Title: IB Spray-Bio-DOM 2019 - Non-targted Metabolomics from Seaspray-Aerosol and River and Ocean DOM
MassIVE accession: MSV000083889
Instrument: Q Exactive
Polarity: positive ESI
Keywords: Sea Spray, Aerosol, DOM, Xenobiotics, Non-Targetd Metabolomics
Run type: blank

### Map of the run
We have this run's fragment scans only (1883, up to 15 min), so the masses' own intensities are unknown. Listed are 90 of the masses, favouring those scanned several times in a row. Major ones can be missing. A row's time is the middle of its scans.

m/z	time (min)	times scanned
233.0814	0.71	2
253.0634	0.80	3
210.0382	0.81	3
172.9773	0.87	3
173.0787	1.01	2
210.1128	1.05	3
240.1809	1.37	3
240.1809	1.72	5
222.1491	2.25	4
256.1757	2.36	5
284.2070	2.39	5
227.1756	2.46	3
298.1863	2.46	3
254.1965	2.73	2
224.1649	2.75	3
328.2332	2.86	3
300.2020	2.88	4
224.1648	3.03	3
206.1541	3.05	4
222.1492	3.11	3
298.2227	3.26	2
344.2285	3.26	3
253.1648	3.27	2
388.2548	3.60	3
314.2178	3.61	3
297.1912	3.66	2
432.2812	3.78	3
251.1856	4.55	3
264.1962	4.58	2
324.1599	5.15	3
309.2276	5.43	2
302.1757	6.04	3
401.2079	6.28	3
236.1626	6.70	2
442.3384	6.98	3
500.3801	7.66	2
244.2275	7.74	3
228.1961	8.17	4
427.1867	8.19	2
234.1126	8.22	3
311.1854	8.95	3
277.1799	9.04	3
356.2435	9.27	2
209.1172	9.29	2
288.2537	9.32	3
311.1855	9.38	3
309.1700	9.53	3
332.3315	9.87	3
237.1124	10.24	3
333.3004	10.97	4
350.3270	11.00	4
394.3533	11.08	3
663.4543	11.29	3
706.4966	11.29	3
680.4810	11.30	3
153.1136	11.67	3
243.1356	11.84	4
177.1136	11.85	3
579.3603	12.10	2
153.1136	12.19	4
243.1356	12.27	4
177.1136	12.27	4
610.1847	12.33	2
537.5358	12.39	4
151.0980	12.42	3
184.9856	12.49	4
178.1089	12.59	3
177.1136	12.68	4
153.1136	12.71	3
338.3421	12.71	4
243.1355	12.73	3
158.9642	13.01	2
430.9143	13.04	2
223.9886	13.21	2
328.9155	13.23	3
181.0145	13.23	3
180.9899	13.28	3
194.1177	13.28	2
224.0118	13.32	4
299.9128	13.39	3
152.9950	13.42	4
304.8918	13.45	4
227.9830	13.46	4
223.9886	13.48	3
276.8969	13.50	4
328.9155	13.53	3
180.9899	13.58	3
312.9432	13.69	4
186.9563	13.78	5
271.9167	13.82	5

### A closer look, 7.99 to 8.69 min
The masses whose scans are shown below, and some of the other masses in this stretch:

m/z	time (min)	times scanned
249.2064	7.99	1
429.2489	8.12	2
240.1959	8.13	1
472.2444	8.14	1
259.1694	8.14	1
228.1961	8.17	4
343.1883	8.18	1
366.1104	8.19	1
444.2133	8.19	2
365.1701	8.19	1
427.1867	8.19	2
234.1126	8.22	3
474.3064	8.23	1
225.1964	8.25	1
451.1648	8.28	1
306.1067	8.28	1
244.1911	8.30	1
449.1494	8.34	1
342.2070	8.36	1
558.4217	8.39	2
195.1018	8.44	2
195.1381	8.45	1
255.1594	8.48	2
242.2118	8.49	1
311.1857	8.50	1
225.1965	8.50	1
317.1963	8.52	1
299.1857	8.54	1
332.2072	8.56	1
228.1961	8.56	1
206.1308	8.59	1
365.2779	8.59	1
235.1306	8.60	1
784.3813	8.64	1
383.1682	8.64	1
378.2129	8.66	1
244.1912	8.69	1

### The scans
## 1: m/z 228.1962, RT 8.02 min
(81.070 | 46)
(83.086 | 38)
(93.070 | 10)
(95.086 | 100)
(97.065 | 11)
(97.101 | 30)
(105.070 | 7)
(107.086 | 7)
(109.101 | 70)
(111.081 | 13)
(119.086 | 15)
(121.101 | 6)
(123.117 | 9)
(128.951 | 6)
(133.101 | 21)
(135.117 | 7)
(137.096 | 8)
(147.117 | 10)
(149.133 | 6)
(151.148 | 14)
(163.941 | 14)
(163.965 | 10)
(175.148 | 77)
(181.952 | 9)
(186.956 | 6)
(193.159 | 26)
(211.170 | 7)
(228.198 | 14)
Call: The ion is C13H26NO2+. Likely class: Fatty Acyls.
Peak formulas, by exact mass: 228.198 precursor; 211.170 C13H23O2+; 193.159 C13H21O+; 175.148 C13H19+; 151.148 C11H19+; 149.133 C11H17+; 147.117 C11H15+; 135.117 C10H15+; 133.101 C10H13+; 123.117 C9H15+; 121.101 C9H13+; 119.086 C9H11+; 111.081 C7H11O+; 109.101 C8H13+; 107.086 C8H11+; 105.070 C8H9+; 97.101 C7H13+; 97.065 C6H9O+; 95.086 C7H11+; 93.070 C7H9+; 83.086 C6H11+; 81.070 C6H9+

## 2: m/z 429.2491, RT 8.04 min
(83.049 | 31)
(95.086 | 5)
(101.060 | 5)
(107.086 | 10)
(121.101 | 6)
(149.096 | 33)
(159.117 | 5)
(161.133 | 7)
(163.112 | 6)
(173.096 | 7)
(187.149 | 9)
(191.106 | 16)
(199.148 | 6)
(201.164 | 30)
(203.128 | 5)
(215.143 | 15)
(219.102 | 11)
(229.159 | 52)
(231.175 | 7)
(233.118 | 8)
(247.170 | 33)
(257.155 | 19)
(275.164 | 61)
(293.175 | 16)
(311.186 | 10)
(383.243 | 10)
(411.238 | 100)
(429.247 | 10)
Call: The ion is C22H37O8+.
Peak formulas, by exact mass: 429.247 precursor; 411.238 C22H35O7+; 383.243 C21H35O6+; 311.186 C17H27O5+; 293.175 C17H25O4+; 247.170 C16H23O2+; 233.118 C14H17O3+; 231.175 C16H23O+; 229.159 C16H21O+; 219.102 C13H15O3+; 215.143 C15H19O+; 203.128 C10H19O4+; 201.164 C15H21+; 199.148 C15H19+; 191.106 C12H15O2+; 187.149 C14H19+; 173.096 C12H13O+; 163.112 C11H15O+; 161.133 C12H17+; 159.117 C12H15+; 149.096 C10H13O+; 121.101 C9H13+; 107.086 C8H11+; 101.060 C5H9O2+; 95.086 C7H11+; 83.049 C5H7O+

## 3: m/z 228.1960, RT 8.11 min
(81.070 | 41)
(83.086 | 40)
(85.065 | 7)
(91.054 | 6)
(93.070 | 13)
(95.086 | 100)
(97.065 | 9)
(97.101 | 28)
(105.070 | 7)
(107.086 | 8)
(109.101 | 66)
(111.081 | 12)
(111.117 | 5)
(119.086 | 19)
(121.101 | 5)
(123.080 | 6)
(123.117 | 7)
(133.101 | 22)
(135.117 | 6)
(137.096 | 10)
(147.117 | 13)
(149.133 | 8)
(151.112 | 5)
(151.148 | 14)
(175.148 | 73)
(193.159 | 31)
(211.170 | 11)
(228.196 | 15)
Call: The ion is C13H26NO2+. Likely class: Fatty Acyls.
Peak formulas, by exact mass: 228.196 precursor; 211.170 C13H23O2+; 193.159 C13H21O+; 175.148 C13H19+; 151.148 C11H19+; 151.112 C10H15O+; 149.133 C11H17+; 147.117 C11H15+; 135.117 C10H15+; 133.101 C10H13+; 123.117 C9H15+; 123.080 C8H11O+; 121.101 C9H13+; 119.086 C9H11+; 111.117 C8H15+; 111.081 C7H11O+; 109.101 C8H13+; 107.086 C8H11+; 105.070 C8H9+; 97.101 C7H13+; 97.065 C6H9O+; 95.086 C7H11+; 93.070 C7H9+; 91.054 C7H7+; 85.065 C5H9O+; 83.086 C6H11+; 81.070 C6H9+

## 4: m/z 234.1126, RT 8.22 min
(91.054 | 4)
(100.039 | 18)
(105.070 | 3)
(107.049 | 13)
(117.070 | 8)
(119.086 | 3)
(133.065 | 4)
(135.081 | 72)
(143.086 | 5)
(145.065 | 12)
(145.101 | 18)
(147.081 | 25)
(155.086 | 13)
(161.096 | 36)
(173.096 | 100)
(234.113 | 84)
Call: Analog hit: Metaxalone | Cc1cc(C)cc(OCC2CNC(=O)O2)c1 | [M+H]+ | delta +12.0000 | +C. Likely C13H15NO3, observed as [M+H]+. The scaffold is a hypothesis.
Peak formulas, by exact mass: 234.113 precursor; 173.096 C12H13O+; 161.096 C11H13O+; 155.086 C12H11+; 147.081 C10H11O+; 145.101 C11H13+; 145.065 C10H9O+; 143.086 C11H11+; 135.081 C9H11O+; 119.086 C9H11+; 117.070 C9H9+; 107.049 C7H7O+; 105.070 C8H9+; 100.039 C4H6NO2+; 91.054 C7H7+

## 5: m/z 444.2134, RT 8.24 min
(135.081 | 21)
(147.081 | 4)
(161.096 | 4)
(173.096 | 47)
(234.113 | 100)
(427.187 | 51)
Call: The ion is C23H30N3O6+.
Peak formulas, by exact mass: 427.187 C23H27N2O6+; 234.113 C13H16NO3+; 173.096 C12H13O+; 147.081 C10H11O+; 135.081 C9H11O+

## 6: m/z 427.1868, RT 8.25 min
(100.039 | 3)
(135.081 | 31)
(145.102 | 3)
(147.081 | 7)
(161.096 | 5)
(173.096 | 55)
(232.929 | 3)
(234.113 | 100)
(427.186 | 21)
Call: The ion is C23H27N2O6+.
Peak formulas, by exact mass: 427.186 precursor; 234.113 C13H16NO3+; 173.096 C12H13O+; 161.096 C11H13O+; 147.081 C10H11O+; 135.081 C9H11O+

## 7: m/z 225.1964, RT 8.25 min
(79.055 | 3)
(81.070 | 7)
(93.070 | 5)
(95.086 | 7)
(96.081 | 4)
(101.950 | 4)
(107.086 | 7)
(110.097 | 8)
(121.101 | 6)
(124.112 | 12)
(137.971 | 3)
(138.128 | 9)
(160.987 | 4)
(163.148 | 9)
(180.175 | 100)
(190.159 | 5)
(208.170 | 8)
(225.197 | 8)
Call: C13H25N2O+; most likely C13H24N2O as [M+H]+. No structure assigned.
Peak formulas, by exact mass: 225.197 precursor; 208.170 C13H22NO+; 190.159 C13H20N+; 180.175 C12H22N+; 163.148 C12H19+; 138.128 C9H16N+; 124.112 C8H14N+; 121.101 C9H13+; 110.097 C7H12N+; 107.086 C8H11+; 96.081 C6H10N+; 95.086 C7H11+; 93.070 C7H9+; 81.070 C6H9+

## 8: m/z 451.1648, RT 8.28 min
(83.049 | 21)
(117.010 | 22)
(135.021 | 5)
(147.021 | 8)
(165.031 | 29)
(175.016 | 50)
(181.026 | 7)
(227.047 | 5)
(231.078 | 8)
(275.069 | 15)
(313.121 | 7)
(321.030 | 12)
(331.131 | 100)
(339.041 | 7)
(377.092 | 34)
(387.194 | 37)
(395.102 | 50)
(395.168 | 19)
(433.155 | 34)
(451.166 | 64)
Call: Ion formula probably C19H33O8P2+.
Peak formulas, by exact mass: 451.166 precursor; 433.155 C19H31O7P2+; 395.102 C15H25O8P2+; 377.092 C15H23O7P2+; 339.041 C11H17O8P2+; 321.030 C11H15O7P2+; 313.121 C15H22O5P+; 231.078 C10H16O4P+; 227.047 C10H12O4P+; 181.026 C5H10O5P+; 175.016 C6H8O4P+; 165.031 C5H10O4P+; 147.021 C5H8O3P+; 135.021 C4H8O3P+; 83.049 C5H7O+

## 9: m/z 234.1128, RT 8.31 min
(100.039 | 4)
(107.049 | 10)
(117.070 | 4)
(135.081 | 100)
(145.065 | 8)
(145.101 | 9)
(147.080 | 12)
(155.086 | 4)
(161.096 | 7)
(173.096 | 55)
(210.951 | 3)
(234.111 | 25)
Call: The ion is C13H16NO3+. Likely class: Phenol ethers.
Peak formulas, by exact mass: 234.111 precursor; 173.096 C12H13O+; 161.096 C11H13O+; 155.086 C12H11+; 147.080 C10H11O+; 145.101 C11H13+; 145.065 C10H9O+; 135.081 C9H11O+; 107.049 C7H7O+

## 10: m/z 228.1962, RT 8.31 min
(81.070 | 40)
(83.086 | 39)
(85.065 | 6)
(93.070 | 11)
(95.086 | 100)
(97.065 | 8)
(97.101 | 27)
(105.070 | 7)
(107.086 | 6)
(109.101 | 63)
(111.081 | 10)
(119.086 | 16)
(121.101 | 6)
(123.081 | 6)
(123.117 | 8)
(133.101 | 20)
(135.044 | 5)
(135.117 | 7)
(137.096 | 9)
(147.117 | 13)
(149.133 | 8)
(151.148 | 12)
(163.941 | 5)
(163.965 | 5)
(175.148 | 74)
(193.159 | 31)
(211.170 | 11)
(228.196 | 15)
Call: The ion is C13H26NO2+. Likely class: Fatty Acyls.
Peak formulas, by exact mass: 228.196 precursor; 211.170 C13H23O2+; 193.159 C13H21O+; 175.148 C13H19+; 151.148 C11H19+; 149.133 C11H17+; 147.117 C11H15+; 135.117 C10H15+; 133.101 C10H13+; 123.117 C9H15+; 123.081 C8H11O+; 121.101 C9H13+; 119.086 C9H11+; 111.081 C7H11O+; 109.101 C8H13+; 107.086 C8H11+; 105.070 C8H9+; 97.101 C7H13+; 97.065 C6H9O+; 95.086 C7H11+; 93.070 C7H9+; 85.065 C5H9O+; 83.086 C6H11+; 81.070 C6H9+

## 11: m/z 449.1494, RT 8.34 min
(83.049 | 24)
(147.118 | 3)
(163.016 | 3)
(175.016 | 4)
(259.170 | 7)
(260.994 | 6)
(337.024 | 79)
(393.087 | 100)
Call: Tentatively CC(C)(C)c1ccc(OP2(=O)OCC3(COP(=O)(O)OC3)CO2)c(C(C)(C)C)c1 (C19H30O8P2, [M+H]+).
Structure candidates for C19H30O8P2 [M+H]+, most likely first: CC(C)(C)c1ccc(OP2(=O)OCC3(COP(=O)(O)OC3)CO2)c(C(C)(C)C)c1, p=0.50; not listed, p=0.50
Peak formulas, by exact mass: 393.087 C15H23O8P2+; 337.024 C11H15O8P2+; 259.170 C17H23O2+; 83.049 C5H7O+

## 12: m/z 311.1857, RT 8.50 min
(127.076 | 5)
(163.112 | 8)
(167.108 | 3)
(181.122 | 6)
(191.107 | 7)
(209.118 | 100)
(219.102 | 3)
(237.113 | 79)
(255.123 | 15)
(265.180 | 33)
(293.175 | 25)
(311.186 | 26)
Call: The ion is C17H27O5+.
Peak formulas, by exact mass: 311.186 precursor; 293.175 C17H25O4+; 265.180 C16H25O3+; 255.123 C13H19O5+; 237.113 C13H17O4+; 209.118 C12H17O3+; 191.107 C12H15O2+; 181.122 C11H17O2+; 163.112 C11H15O+; 127.076 C7H11O2+

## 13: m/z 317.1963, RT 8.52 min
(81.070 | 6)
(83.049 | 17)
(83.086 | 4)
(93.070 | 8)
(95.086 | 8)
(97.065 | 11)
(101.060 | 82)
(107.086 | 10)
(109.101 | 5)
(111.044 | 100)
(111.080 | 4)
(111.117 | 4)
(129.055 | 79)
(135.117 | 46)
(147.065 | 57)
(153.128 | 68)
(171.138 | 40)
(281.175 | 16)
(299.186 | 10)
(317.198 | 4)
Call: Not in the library, but it fragments like 3-hydroxydecanoyl glutamic acid (CCCCCCCC(O)CC(=O)NC(CCC(=O)O)C(=O)O) offset by -0.9952 = +CH -N. Formula C16H28O6, [M+H]+. The link is tentative.
Peak formulas, by exact mass: 317.198 precursor; 299.186 C16H27O5+; 281.175 C16H25O4+; 153.128 C10H17O+; 147.065 C6H11O4+; 135.117 C10H15+; 129.055 C6H9O3+; 109.101 C8H13+; 107.086 C8H11+; 101.060 C5H9O2+; 97.065 C6H9O+; 95.086 C7H11+; 93.070 C7H9+; 83.086 C6H11+; 83.049 C5H7O+; 81.070 C6H9+

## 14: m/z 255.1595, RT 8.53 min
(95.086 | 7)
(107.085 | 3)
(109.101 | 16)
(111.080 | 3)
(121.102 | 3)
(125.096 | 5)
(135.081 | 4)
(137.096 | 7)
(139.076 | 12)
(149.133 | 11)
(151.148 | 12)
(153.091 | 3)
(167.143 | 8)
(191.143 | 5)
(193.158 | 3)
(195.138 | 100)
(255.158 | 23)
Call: The ion is C14H23O4+.
Peak formulas, by exact mass: 255.158 precursor; 195.138 C12H19O2+; 191.143 C13H19O+; 167.143 C11H19O+; 151.148 C11H19+; 149.133 C11H17+; 139.076 C8H11O2+; 137.096 C9H13O+; 135.081 C9H11O+; 125.096 C8H13O+; 109.101 C8H13+; 95.086 C7H11+

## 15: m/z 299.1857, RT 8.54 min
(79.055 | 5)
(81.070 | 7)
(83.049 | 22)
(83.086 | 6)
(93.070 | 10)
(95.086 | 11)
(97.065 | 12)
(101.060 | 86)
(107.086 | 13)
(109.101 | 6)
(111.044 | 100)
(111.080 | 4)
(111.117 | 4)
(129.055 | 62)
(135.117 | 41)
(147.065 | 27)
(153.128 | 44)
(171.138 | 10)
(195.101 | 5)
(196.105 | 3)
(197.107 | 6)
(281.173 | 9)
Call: Appears at about the same time as scan 13, and the two masses fit one molecule, C16H28O6, as [M+H]+ there and [M+H-H2O]+ here. So this ion is probably C16H27O5+.
Peak formulas, by exact mass: 195.101 C11H15O3+; 171.138 C10H19O2+; 153.128 C10H17O+; 147.065 C6H11O4+; 135.117 C10H15+; 129.055 C6H9O3+; 111.117 C8H15+; 111.080 C7H11O+; 111.044 C6H7O2+; 109.101 C8H13+; 107.086 C8H11+; 101.060 C5H9O2+; 97.065 C6H9O+; 95.086 C7H11+; 93.070 C7H9+; 83.086 C6H11+; 83.049 C5H7O+; 81.070 C6H9+; 79.055 C6H7+

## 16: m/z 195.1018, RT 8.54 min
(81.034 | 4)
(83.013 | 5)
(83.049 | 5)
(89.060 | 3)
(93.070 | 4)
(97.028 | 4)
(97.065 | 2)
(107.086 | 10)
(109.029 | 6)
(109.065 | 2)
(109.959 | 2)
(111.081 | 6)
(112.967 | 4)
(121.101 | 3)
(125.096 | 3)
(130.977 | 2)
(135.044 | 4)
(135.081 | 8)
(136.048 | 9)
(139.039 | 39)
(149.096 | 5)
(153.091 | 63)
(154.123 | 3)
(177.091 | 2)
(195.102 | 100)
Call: The ion is C11H15O3+.
Peak formulas, by exact mass: 195.102 precursor; 153.091 C9H13O2+; 149.096 C10H13O+; 139.039 C7H7O3+; 135.081 C9H11O+; 135.044 C8H7O2+; 125.096 C8H13O+; 121.101 C9H13+; 111.081 C7H11O+; 109.029 C6H5O2+; 107.086 C8H11+; 97.028 C5H5O2+; 93.070 C7H9+; 83.049 C5H7O+; 83.013 C4H3O2+; 81.034 C5H5O+

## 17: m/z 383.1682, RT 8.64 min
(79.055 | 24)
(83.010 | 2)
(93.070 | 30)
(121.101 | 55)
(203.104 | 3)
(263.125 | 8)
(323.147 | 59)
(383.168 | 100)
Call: C17H28NaO8+; most likely C17H28O8 as [M+Na]+. No structure assigned. Likely class: Carboxylic acids and derivatives.
Structure candidates for C17H28O8 [M+Na]+, most likely first: [5-acetyloxy-3,3-bis(2-acetyloxyethyl)pentyl] acetate, CC(=O)OCCC(CCOC(C)=O)(CCOC(C)=O)CCOC(C)=O, p=0.24; 4,6,8-triacetyloxynonan-2-yl acetate, CC(=O)OC(C)CC(CC(CC(C)OC(C)=O)OC(C)=O)OC(C)=O, p=0.17; [(2R,3R,4R,5S)-3,4,5-triacetyloxynonan-2-yl] acetate, CCCCC(OC(C)=O)C(OC(C)=O)C(OC(C)=O)C(C)OC(C)=O, p=0.06; [(2S,3S,4R)-2,3,4-triacetyloxynonyl] acetate, CCCCCC(OC(C)=O)C(OC(C)=O)C(COC(C)=O)OC(C)=O, p=0.04; not listed, p=0.49
Peak formulas, by exact mass: 383.168 precursor; 323.147 C15H24NaO6+; 263.125 C13H20NaO4+; 203.104 C11H16NaO2+; 121.101 C9H13+; 93.070 C7H9+; 79.055 C6H7+

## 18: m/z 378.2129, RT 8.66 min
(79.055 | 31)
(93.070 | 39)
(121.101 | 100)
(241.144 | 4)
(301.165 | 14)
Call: Elutes with scan 17, and together they fit one molecule, C17H28O8, as [M+Na]+ there and [M+NH4]+ here. That would make the ion C17H32NO8+.
Structure candidates for C17H28O8 [M+NH4]+, most likely first: 4,6,8-triacetyloxynonan-2-yl acetate, CC(=O)OC(C)CC(CC(CC(C)OC(C)=O)OC(C)=O)OC(C)=O, p=0.21; [5-acetyloxy-3,3-bis(2-acetyloxyethyl)pentyl] acetate, CC(=O)OCCC(CCOC(C)=O)(CCOC(C)=O)CCOC(C)=O, p=0.14; [(2R,3R,4R,5S)-3,4,5-triacetyloxynonan-2-yl] acetate, CCCCC(OC(C)=O)C(OC(C)=O)C(OC(C)=O)C(C)OC(C)=O, p=0.06; not listed, p=0.59
Peak formulas, by exact mass: 301.165 C15H25O6+; 241.144 C13H21O4+; 121.101 C9H13+; 93.070 C7H9+; 79.055 C6H7+

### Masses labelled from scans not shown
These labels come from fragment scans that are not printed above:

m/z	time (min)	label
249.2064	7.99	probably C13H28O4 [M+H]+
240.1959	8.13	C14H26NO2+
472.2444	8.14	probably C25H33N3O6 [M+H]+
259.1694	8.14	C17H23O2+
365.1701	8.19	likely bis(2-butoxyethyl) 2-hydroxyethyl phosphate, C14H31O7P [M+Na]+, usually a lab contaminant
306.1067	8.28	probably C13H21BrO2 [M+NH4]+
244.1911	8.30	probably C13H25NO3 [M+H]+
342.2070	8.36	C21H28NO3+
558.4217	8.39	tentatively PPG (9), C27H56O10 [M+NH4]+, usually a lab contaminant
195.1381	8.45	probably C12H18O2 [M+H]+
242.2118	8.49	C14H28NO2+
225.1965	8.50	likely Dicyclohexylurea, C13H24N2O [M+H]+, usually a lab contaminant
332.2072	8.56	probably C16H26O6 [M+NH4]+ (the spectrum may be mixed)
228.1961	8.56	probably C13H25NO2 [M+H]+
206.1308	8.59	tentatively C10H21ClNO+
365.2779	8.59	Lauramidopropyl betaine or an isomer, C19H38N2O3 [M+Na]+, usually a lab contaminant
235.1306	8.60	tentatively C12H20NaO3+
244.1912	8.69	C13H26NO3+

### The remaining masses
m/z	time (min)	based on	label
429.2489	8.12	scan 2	C22H37O8+
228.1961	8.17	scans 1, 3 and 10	C13H26NO2+
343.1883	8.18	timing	probably [M+H]+ of the molecule that gives 365.1701 (likely bis(2-butoxyethyl) 2-hydroxyethyl phosphate), usually a lab contaminant
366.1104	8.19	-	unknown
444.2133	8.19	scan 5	C23H30N3O6+
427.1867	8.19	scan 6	C23H27N2O6+
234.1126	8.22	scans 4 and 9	probably C13H15NO3 [M+H]+
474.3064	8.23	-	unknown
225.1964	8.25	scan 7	probably C13H24N2O [M+H]+
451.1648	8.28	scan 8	tentatively C19H33O8P2+
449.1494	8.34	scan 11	tentatively CC(C)(C)c1ccc(OP2(=O)OCC3(COP(=O)(O)OC3)CO2)c(C(C)(C)C)c1, C19H30O8P2 [M+H]+, usually a lab contaminant
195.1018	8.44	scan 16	C11H15O3+
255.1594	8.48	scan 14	C14H23O4+
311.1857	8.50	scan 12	C17H27O5+
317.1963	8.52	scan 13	probably C16H28O6 [M+H]+
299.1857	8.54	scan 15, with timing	probably [M+H-H2O]+ of the molecule that gives 317.1963 (C16H28O6)
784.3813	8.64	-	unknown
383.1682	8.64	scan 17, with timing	probably [M+Na]+ of the molecule that gives 378.2129 (C17H28O8)
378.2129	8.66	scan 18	probably C17H28O8 [M+NH4]+

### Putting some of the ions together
- At 8.19 min, 2 masses probably come from one molecule, likely bis(2-butoxyethyl) 2-hydroxyethyl phosphate (C14H31O7P), usually a lab contaminant: 365.1701 [M+Na]+ and 343.1883 [M+H]+.
- At 8.52 min, 2 masses probably come from one molecule, C16H28O6: 317.1963 [M+H]+ and 299.1857 [M+H-H2O]+.
- At 8.66 min, 2 masses probably come from one molecule, C17H28O8: 378.2129 [M+NH4]+ and 383.1682 [M+Na]+.